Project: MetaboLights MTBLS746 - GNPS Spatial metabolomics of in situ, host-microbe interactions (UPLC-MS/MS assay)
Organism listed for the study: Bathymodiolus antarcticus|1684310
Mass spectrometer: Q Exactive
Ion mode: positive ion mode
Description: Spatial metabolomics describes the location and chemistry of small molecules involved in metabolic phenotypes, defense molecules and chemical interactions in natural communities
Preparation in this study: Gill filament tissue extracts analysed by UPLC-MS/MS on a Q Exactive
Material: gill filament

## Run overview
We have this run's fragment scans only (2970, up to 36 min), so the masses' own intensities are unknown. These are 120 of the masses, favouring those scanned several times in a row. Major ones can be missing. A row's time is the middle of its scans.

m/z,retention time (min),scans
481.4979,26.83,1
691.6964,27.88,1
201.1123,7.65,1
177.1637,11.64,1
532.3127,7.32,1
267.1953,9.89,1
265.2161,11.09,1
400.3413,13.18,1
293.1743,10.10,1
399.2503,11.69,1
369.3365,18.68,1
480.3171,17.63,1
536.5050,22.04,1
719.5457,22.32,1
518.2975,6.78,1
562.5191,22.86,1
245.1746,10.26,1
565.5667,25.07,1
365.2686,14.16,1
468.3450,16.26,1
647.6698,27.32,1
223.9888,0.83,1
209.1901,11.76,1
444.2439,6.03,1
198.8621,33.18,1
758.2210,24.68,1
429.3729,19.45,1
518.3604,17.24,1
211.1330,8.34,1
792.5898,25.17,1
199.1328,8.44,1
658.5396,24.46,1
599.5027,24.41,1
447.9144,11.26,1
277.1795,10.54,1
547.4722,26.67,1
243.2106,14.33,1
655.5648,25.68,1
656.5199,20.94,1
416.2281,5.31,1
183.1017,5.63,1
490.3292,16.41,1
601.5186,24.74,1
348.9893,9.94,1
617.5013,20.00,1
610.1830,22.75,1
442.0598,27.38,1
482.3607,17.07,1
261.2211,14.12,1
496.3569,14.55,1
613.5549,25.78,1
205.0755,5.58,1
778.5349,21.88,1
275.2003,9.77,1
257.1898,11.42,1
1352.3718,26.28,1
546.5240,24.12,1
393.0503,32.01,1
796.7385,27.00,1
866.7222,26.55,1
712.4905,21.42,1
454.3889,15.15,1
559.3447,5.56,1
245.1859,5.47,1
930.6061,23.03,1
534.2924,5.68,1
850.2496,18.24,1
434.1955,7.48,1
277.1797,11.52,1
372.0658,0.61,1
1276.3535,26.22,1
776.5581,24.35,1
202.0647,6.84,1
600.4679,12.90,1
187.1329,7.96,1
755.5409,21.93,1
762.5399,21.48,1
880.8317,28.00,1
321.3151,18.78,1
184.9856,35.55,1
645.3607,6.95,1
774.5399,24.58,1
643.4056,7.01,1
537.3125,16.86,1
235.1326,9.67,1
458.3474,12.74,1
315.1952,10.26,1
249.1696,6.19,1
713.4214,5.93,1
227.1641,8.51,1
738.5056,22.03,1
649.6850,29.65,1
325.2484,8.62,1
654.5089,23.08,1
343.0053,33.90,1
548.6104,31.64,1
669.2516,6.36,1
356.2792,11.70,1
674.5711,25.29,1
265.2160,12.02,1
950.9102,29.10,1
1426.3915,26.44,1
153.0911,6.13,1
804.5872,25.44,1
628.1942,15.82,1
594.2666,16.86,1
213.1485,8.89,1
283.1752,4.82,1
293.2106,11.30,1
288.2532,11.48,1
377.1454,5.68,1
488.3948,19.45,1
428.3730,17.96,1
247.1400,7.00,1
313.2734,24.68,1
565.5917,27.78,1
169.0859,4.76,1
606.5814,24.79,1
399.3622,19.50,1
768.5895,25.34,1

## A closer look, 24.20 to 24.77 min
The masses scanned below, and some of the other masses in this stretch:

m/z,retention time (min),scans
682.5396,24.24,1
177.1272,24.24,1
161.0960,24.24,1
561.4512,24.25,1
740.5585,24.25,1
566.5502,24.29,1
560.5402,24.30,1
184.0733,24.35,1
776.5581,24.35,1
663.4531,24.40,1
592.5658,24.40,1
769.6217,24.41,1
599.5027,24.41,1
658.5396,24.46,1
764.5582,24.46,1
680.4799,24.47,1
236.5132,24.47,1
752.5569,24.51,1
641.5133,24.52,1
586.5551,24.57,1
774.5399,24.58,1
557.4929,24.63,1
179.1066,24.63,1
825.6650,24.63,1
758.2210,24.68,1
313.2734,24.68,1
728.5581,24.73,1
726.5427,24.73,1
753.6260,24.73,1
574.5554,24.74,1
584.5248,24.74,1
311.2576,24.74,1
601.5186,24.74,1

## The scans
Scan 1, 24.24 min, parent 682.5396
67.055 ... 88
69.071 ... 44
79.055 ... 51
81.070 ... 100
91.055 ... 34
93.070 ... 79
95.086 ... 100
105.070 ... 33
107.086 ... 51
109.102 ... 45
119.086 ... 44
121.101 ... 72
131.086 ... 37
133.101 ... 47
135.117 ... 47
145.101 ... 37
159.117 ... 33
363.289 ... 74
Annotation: Likely formula C43H68O5 ([M+NH4]+, ion C43H72NO5+). Likely class: Glycerolipids.
Annotated peaks:
  67.055: C5H7+
  69.071: C5H9+
  79.055: C6H7+
  81.070: C6H9+
  91.055: C7H7+
  93.070: C7H9+
  95.086: C7H11+
  105.070: C8H9+
  107.086: C8H11+
  109.102: C8H13+
  119.086: C9H11+
  121.101: C9H13+
  131.086: C10H11+
  133.101: C10H13+
  135.117: C10H15+
  145.101: C11H13+
  159.117: C12H15+

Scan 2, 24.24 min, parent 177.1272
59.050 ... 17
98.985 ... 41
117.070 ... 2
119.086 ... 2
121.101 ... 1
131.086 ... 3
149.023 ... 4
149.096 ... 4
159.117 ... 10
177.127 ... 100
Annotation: Composition C12H17O+; not identified further.

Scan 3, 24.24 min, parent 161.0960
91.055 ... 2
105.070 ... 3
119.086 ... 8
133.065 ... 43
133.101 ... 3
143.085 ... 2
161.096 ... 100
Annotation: Composition C11H13O+; not identified further.
Annotated peaks:
  105.070: C8H9+ (loss of C3H4O)
  119.086: C9H11+ (loss of C2H2O)
  133.065: C9H9O+ (loss of C2H4)
  133.101: C10H13+ (loss of CO)
  143.085: C11H11+ (loss of H2O)
  161.096: C11H13O+ precursor

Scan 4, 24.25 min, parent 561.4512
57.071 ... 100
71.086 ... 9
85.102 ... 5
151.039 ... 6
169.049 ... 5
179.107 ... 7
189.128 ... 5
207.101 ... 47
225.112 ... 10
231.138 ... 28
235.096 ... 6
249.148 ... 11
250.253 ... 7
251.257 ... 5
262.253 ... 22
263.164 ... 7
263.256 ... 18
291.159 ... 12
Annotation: Likely formula C35H60O5 ([M+H]+, ion C35H61O5+).
Annotated peaks:
  57.071: C4H9+
  71.086: C5H11+
  85.102: C6H13+
  151.039: C8H7O3+
  169.049: C8H9O4+
  179.107: C11H15O2+
  189.128: C13H17O+
  207.101: C12H15O3+
  231.138: C15H19O2+
  249.148: C15H21O3+
  263.164: C16H23O3+

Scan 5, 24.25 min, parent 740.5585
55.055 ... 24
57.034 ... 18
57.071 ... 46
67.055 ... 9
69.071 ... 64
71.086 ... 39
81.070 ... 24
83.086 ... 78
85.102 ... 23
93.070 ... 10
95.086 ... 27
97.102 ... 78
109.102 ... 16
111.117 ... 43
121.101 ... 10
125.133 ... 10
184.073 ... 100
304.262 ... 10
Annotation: Best ion formula, uncertain: C42H79NO7P+. Likely class: Glycerophospholipids.
Annotated peaks:
  55.055: C4H7+
  57.034: C3H5O+
  57.071: C4H9+
  67.055: C5H7+
  69.071: C5H9+
  71.086: C5H11+
  81.070: C6H9+
  83.086: C6H11+
  85.102: C6H13+
  93.070: C7H9+
  95.086: C7H11+
  97.102: C7H13+
  109.102: C8H13+
  111.117: C8H15+
  121.101: C9H13+
  125.133: C9H17+
  184.073: C5H15NO4P+

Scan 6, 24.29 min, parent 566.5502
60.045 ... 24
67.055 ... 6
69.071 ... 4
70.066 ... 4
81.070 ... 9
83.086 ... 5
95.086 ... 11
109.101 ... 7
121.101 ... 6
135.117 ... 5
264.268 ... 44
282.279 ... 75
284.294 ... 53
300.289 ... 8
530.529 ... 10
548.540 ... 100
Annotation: Fragments are those of a ceramide. Mass fits Cer 18:1;O2/18:0, C36H71NO3, as [M+H]+.
Annotated peaks:
  60.045: C2H6NO+
  67.055: C5H7+
  81.070: C6H9+
  83.086: C6H11+
  95.086: C7H11+
  109.101: C8H13+
  121.101: C9H13+
  135.117: C10H15+

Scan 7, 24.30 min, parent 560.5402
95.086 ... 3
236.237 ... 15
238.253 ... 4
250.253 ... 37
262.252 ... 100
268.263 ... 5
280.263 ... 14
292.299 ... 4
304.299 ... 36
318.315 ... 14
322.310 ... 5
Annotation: Composition C37H70NO2+; not identified further.

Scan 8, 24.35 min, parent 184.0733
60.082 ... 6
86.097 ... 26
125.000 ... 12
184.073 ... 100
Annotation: Composition C5H15NO4P+; not identified further.
Annotated peaks:
  60.082: C3H10N+ (loss of C2H5O4P)
  86.097: C5H12N+ (loss of H3PO4)
  125.000: C2H6O4P+ (loss of C3H9N)
  184.073: C5H15NO4P+ precursor
Candidates for C5H14NO4P [M]+, with the chance of each:
  0.49 Phosphocholine, C[N+](C)(C)CCOP(=O)([O-])O
  0.51 something else

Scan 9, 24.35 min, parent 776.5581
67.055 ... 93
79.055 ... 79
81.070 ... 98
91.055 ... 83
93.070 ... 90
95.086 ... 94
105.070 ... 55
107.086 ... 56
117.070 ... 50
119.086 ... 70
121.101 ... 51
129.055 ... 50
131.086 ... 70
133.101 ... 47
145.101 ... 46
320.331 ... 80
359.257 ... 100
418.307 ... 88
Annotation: Composition C45H79NO7P+; not identified further. Likely class: Glycerophospholipids. A better scan would help confirm this.
Annotated peaks:
  67.055: C5H7+
  79.055: C6H7+
  81.070: C6H9+
  91.055: C7H7+
  93.070: C7H9+
  95.086: C7H11+
  105.070: C8H9+
  107.086: C8H11+
  117.070: C9H9+
  119.086: C9H11+
  121.101: C9H13+
  129.055: C6H9O3+
  131.086: C10H11+
  133.101: C10H13+
  145.101: C11H13+

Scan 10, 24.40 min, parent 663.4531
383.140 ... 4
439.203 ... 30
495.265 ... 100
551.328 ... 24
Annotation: [M+H]+ of C42H63O4P, probably Tris(2,4-di-tert-butylphenyl)phosphate, CC(C)(C)c1ccc(OP(=O)(Oc2ccc(C(C)(C)C)cc2C(C)(C)C)Oc2ccc(C(C)(C)C)cc2C(C)(C)C)c(C(C)(C)C)c1.

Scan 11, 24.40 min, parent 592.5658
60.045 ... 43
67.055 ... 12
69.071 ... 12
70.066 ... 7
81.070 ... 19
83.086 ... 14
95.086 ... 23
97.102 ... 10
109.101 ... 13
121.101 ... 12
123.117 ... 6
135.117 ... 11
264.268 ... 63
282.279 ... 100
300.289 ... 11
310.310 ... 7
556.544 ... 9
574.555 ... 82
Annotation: ceramide; Cer 18:1;O2/20:1; C38H73NO3; [M+H]+.
Annotated peaks:
  60.045: C2H6NO+
  67.055: C5H7+
  69.071: C5H9+
  70.066: C4H8N+
  81.070: C6H9+
  83.086: C6H11+
  95.086: C7H11+
  97.102: C7H13+
  109.101: C8H13+
  121.101: C9H13+
  123.117: C9H15+
  135.117: C10H15+

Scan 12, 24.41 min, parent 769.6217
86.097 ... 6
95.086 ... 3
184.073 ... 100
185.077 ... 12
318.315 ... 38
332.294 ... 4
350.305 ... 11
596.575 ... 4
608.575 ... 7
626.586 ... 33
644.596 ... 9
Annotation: Best ion formula, uncertain: C44H86N2O6P+.
Annotated peaks:
  86.097: C5H12N+
  184.073: C5H15NO4P+

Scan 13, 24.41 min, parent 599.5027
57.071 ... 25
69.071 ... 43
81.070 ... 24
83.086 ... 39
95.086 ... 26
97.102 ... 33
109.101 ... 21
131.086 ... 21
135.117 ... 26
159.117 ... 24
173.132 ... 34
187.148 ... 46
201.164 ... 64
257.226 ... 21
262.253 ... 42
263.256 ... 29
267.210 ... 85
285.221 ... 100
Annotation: Best ion formula, uncertain: C39H67O4+.
Annotated peaks:
  57.071: C4H9+
  69.071: C5H9+
  81.070: C6H9+
  83.086: C6H11+
  95.086: C7H11+
  97.102: C7H13+
  109.101: C8H13+
  131.086: C10H11+
  135.117: C10H15+
  159.117: C12H15+
  173.132: C13H17+
  187.148: C14H19+
  201.164: C15H21+

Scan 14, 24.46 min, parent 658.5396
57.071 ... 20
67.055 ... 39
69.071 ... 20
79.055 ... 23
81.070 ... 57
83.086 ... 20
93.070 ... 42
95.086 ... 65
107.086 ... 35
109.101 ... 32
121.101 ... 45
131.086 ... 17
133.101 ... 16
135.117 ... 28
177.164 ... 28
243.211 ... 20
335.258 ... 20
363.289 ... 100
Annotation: Composition C41H72NO5+; not identified further. Likely class: Glycerolipids.
Annotated peaks:
  57.071: C4H9+
  67.055: C5H7+
  69.071: C5H9+
  79.055: C6H7+
  81.070: C6H9+
  83.086: C6H11+
  93.070: C7H9+
  95.086: C7H11+
  107.086: C8H11+
  109.101: C8H13+
  121.101: C9H13+
  131.086: C10H11+
  133.101: C10H13+
  135.117: C10H15+
  177.164: C13H21+
  243.211: C18H27+

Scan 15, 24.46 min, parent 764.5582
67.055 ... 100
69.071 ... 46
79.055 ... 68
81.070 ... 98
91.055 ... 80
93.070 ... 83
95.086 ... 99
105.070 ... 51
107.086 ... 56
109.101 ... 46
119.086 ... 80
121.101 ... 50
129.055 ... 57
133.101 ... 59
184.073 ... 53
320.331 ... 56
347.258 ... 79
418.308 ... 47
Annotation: ether phosphatidylcholine; PC O-36:6; C44H78NO7P; [M+H]+.
Annotated peaks:
  67.055: C5H7+
  69.071: C5H9+
  79.055: C6H7+
  81.070: C6H9+
  91.055: C7H7+
  93.070: C7H9+
  95.086: C7H11+
  105.070: C8H9+
  107.086: C8H11+
  109.101: C8H13+
  119.086: C9H11+
  121.101: C9H13+
  129.055: C6H9O3+
  133.101: C10H13+
  184.073: C5H15NO4P+
  320.331: C22H42N+

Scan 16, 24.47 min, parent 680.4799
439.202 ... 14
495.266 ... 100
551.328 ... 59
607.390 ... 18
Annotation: Tentatively Tris(2,4-di-tert-butylphenyl)phosphate, CC(C)(C)c1ccc(OP(=O)(Oc2ccc(C(C)(C)C)cc2C(C)(C)C)Oc2ccc(C(C)(C)C)cc2C(C)(C)C)c(C(C)(C)C)c1 or a related isomer (C42H63O4P, [M+NH4]+). Likely class: Organic phosphoric acids and derivatives.
Annotated peaks:
  495.266: C30H40O4P+ (loss of C12H27N)
  551.328: C34H48O4P+ (loss of C8H19N)
Candidates for C42H63O4P [M+NH4]+, with the chance of each:
  0.32 Tris(2,4-di-tert-butylphenyl)phosphate, CC(C)(C)c1ccc(OP(=O)(Oc2ccc(C(C)(C)C)cc2C(C)(C)C)Oc2ccc(C(C)(C)C)cc2C(C)(C)C)c(C(C)(C)C)c1
  0.68 something else

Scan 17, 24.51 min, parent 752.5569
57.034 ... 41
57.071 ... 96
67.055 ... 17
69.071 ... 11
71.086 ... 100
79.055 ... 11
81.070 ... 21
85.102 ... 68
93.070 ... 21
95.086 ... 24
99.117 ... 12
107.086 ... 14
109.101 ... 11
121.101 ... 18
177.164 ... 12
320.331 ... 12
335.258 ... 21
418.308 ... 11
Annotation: Composition C43H79NO7P+; not identified further. Likely class: Glycerophospholipids.
Annotated peaks:
  57.034: C3H5O+
  57.071: C4H9+
  67.055: C5H7+
  69.071: C5H9+
  71.086: C5H11+
  79.055: C6H7+
  81.070: C6H9+
  85.102: C6H13+
  93.070: C7H9+
  95.086: C7H11+
  99.117: C7H15+
  107.086: C8H11+
  109.101: C8H13+
  121.101: C9H13+
  177.164: C13H21+
  418.308: C26H42O4+•

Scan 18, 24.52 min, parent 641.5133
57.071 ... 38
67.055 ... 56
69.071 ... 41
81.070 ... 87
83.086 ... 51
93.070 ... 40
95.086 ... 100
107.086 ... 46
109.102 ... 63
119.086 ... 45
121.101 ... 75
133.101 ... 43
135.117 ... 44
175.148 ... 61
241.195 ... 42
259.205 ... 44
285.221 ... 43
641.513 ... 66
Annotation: Best ion formula, uncertain: C41H69O5+.
Annotated peaks:
  57.071: C4H9+
  67.055: C5H7+
  69.071: C5H9+
  81.070: C6H9+
  83.086: C6H11+
  93.070: C7H9+
  95.086: C7H11+
  107.086: C8H11+
  109.102: C8H13+
  119.086: C9H11+
  121.101: C9H13+
  133.101: C10H13+
  135.117: C10H15+
  175.148: C13H19+
  241.195: C18H25+
  285.221: C20H29O+
  641.513: C41H69O5+ precursor

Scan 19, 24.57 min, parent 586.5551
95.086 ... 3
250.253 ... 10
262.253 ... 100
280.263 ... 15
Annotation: Composition C39H72NO2+; not identified further.

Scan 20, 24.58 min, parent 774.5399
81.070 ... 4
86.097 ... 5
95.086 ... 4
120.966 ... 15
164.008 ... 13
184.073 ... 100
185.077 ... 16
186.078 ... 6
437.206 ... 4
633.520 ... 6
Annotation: Best ion formula, uncertain: C43H78NNaO7P+. Likely class: Glycerophospholipids. This ion alone may not settle the call.
Annotated peaks:
  86.097: C5H12N+
  95.086: C7H11+
  164.008: C2H8NNaO4P+

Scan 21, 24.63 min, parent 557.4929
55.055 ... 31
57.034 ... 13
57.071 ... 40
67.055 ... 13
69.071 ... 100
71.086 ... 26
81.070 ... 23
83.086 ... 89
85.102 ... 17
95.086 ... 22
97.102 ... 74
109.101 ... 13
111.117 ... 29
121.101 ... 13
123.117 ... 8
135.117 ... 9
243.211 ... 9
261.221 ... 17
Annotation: Best ion formula, uncertain: C37H65O3+.
Annotated peaks:
  55.055: C4H7+
  57.034: C3H5O+
  57.071: C4H9+
  67.055: C5H7+
  69.071: C5H9+
  71.086: C5H11+
  81.070: C6H9+
  83.086: C6H11+
  85.102: C6H13+
  95.086: C7H11+
  97.102: C7H13+
  109.101: C8H13+
  111.117: C8H15+
  121.101: C9H13+
  123.117: C9H15+
  135.117: C10H15+
  243.211: C18H27+
  261.221: C18H29O+

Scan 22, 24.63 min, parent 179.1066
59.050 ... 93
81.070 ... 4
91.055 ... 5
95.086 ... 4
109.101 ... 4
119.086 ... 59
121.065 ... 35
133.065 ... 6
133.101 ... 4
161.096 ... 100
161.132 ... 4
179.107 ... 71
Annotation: Likely formula C11H14O2 ([M+H]+, ion C11H15O2+). Likely class: Organooxygen compounds.
Annotated peaks:
  59.050: C3H7O+ (loss of C8H8O)
  91.055: C7H7+ (loss of C4H8O2)
  95.086: C7H11+ (loss of C4H4O2)
  119.086: C9H11+ (loss of C2H4O2)
  121.065: C8H9O+ (loss of C3H6O)
  133.065: C9H9O+ (loss of C2H6O)
  133.101: C10H13+ (loss of CH2O2)
  161.096: C11H13O+ (loss of H2O)
  179.107: C11H15O2+ precursor
Candidates for C11H14O2 [M+H]+, with the chance of each:
  0.31 1-[4-(2-hydroxypropan-2-yl)phenyl]ethanone, CC(=O)c1ccc(C(C)(C)O)cc1
  0.08 1-[3-(2-hydroxypropan-2-yl)phenyl]ethanone, CC(=O)c1cccc(C(C)(C)O)c1
  0.61 something else

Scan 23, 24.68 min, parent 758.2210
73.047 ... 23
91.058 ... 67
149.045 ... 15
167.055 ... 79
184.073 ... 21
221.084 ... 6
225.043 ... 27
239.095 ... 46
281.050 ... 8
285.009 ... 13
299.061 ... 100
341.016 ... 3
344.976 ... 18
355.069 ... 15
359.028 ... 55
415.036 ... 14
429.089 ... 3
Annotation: Likely siloxane background ion.

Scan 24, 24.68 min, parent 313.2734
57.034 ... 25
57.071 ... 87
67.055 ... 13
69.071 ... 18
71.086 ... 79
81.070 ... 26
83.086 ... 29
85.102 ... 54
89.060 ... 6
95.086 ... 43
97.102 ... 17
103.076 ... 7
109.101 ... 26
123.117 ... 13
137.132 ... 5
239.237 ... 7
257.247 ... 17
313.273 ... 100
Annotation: Composition C19H37O3+; not identified further. Likely class: Glycerolipids. Possibly formed in the source.
Annotated peaks:
  57.034: C3H5O+
  57.071: C4H9+
  67.055: C5H7+
  69.071: C5H9+
  71.086: C5H11+
  81.070: C6H9+
  83.086: C6H11+
  85.102: C6H13+
  95.086: C7H11+
  97.102: C7H13+
  103.076: C5H11O2+
  109.101: C8H13+
  123.117: C9H15+ (loss of C10H22O3)
  137.132: C10H17+ (loss of C9H20O3)
  239.237: C16H31O+ (loss of C3H6O2)
  313.273: C19H37O3+ precursor

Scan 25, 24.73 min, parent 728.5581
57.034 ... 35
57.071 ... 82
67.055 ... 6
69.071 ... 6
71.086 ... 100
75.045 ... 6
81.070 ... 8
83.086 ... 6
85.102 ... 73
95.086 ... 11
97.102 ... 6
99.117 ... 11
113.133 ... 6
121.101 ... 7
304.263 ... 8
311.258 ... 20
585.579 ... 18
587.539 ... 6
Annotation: Composition C41H79NO7P+; not identified further. Likely class: Glycerophospholipids.
Annotated peaks:
  57.034: C3H5O+
  57.071: C4H9+
  67.055: C5H7+
  69.071: C5H9+
  71.086: C5H11+
  75.045: C3H7O2+
  81.070: C6H9+
  83.086: C6H11+
  85.102: C6H13+
  95.086: C7H11+
  97.102: C7H13+
  99.117: C7H15+
  113.133: C8H17+
  121.101: C9H13+

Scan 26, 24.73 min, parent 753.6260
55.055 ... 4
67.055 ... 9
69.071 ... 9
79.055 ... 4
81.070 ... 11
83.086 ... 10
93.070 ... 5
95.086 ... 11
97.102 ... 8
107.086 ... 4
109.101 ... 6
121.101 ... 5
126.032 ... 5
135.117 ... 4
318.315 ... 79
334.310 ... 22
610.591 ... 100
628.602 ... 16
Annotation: Low-mass fragments fit 121.101 C9H13+, 109.101 C8H13+, 97.102 C7H13+, 95.086 C7H11+, 93.070 C7H9+, 83.086 C6H11+, 81.070 C6H9+, 69.071 C5H9+, 67.055 C5H7+.

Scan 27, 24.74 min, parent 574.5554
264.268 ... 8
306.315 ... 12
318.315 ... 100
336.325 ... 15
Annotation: Composition C38H72NO2+; not identified further.

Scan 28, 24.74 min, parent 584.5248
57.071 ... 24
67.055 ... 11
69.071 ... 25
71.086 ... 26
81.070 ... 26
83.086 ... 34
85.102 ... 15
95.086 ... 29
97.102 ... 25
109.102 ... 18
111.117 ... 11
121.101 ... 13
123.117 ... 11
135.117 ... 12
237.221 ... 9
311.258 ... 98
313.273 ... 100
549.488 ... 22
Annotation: [M+NH4]+ of DG 16:0_16:1, C35H66O5 (rule-based lipid annotation).
Annotated peaks:
  57.071: C4H9+
  67.055: C5H7+
  69.071: C5H9+
  71.086: C5H11+
  81.070: C6H9+
  83.086: C6H11+
  85.102: C6H13+
  95.086: C7H11+
  97.102: C7H13+
  109.102: C8H13+
  111.117: C8H15+
  121.101: C9H13+
  123.117: C9H15+
  135.117: C10H15+
  237.221: C16H29O+
  549.488: C35H65O4+ (loss of H2O + NH3)

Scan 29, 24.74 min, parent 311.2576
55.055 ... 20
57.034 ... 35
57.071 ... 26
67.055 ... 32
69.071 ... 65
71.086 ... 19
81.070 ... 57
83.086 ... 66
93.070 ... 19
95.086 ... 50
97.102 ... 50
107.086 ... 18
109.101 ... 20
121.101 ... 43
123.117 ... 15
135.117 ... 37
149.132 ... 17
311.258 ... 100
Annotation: Composition C19H35O3+; not identified further. Likely class: Glycerolipids. Possibly formed in the source.
Annotated peaks:
  55.055: C4H7+
  57.034: C3H5O+
  57.071: C4H9+
  67.055: C5H7+
  69.071: C5H9+
  71.086: C5H11+
  81.070: C6H9+
  83.086: C6H11+
  93.070: C7H9+
  95.086: C7H11+
  97.102: C7H13+
  107.086: C8H11+
  109.101: C8H13+
  121.101: C9H13+ (loss of C10H22O3)
  123.117: C9H15+ (loss of C10H20O3)
  135.117: C10H15+ (loss of C9H20O3)
  149.132: C11H17+ (loss of C8H18O3)
  311.258: C19H35O3+ precursor

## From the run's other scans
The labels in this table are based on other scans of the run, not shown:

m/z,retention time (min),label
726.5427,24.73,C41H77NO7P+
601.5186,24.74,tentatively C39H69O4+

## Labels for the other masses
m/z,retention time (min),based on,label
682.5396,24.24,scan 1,probably C43H68O5 [M+NH4]+
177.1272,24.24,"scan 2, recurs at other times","probably C12H17O+ (perhaps background, or a peak's tail)"
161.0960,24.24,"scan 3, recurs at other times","C11H13O+ (perhaps background, or a peak's tail)"
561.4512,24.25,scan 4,probably C35H60O5 [M+H]+
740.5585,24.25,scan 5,tentatively C42H79NO7P+
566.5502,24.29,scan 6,"Cer 18:1;O2/18:0, C36H71NO3 [M+H]+"
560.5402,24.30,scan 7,probably C37H70NO2+
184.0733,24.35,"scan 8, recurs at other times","C5H15NO4P+ (perhaps background, or a peak's tail)"
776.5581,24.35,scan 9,probably C45H79NO7P+
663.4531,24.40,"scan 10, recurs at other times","likely Tris(2,4-di-tert-butylphenyl)phosphate, C42H63O4P [M+H]+, usually a lab contaminant (perhaps background, or a peak's tail)"
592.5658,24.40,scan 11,"Cer 18:1;O2/20:1, C38H73NO3 [M+H]+"
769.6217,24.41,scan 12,tentatively C44H86N2O6P+
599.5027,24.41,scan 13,tentatively C39H67O4+
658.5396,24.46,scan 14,C41H72NO5+
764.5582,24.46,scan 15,"PC O-36:6, C44H78NO7P [M+H]+"
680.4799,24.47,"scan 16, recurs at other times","tentatively Tris(2,4-di-tert-butylphenyl)phosphate or an isomer, C42H63O4P [M+NH4]+, usually a lab contaminant (perhaps background, or a peak's tail)"
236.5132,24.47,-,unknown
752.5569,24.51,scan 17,C43H79NO7P+
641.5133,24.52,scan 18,tentatively C41H69O5+
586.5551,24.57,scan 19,probably C39H72NO2+
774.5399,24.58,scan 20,tentatively C43H78NNaO7P+
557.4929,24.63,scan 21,tentatively C37H65O3+
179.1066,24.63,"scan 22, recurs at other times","probably C11H14O2 [M+H]+ (perhaps background, or a peak's tail)"
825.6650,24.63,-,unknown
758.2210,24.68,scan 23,probably a siloxane background ion
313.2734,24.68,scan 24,C19H37O3+
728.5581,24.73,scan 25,C41H79NO7P+
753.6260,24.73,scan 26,unknown
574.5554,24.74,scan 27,probably C38H72NO2+
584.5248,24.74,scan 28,"DG 16:0_16:1, C35H66O5 [M+NH4]+"
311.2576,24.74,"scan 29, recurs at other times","C19H35O3+ (perhaps background, or a peak's tail)"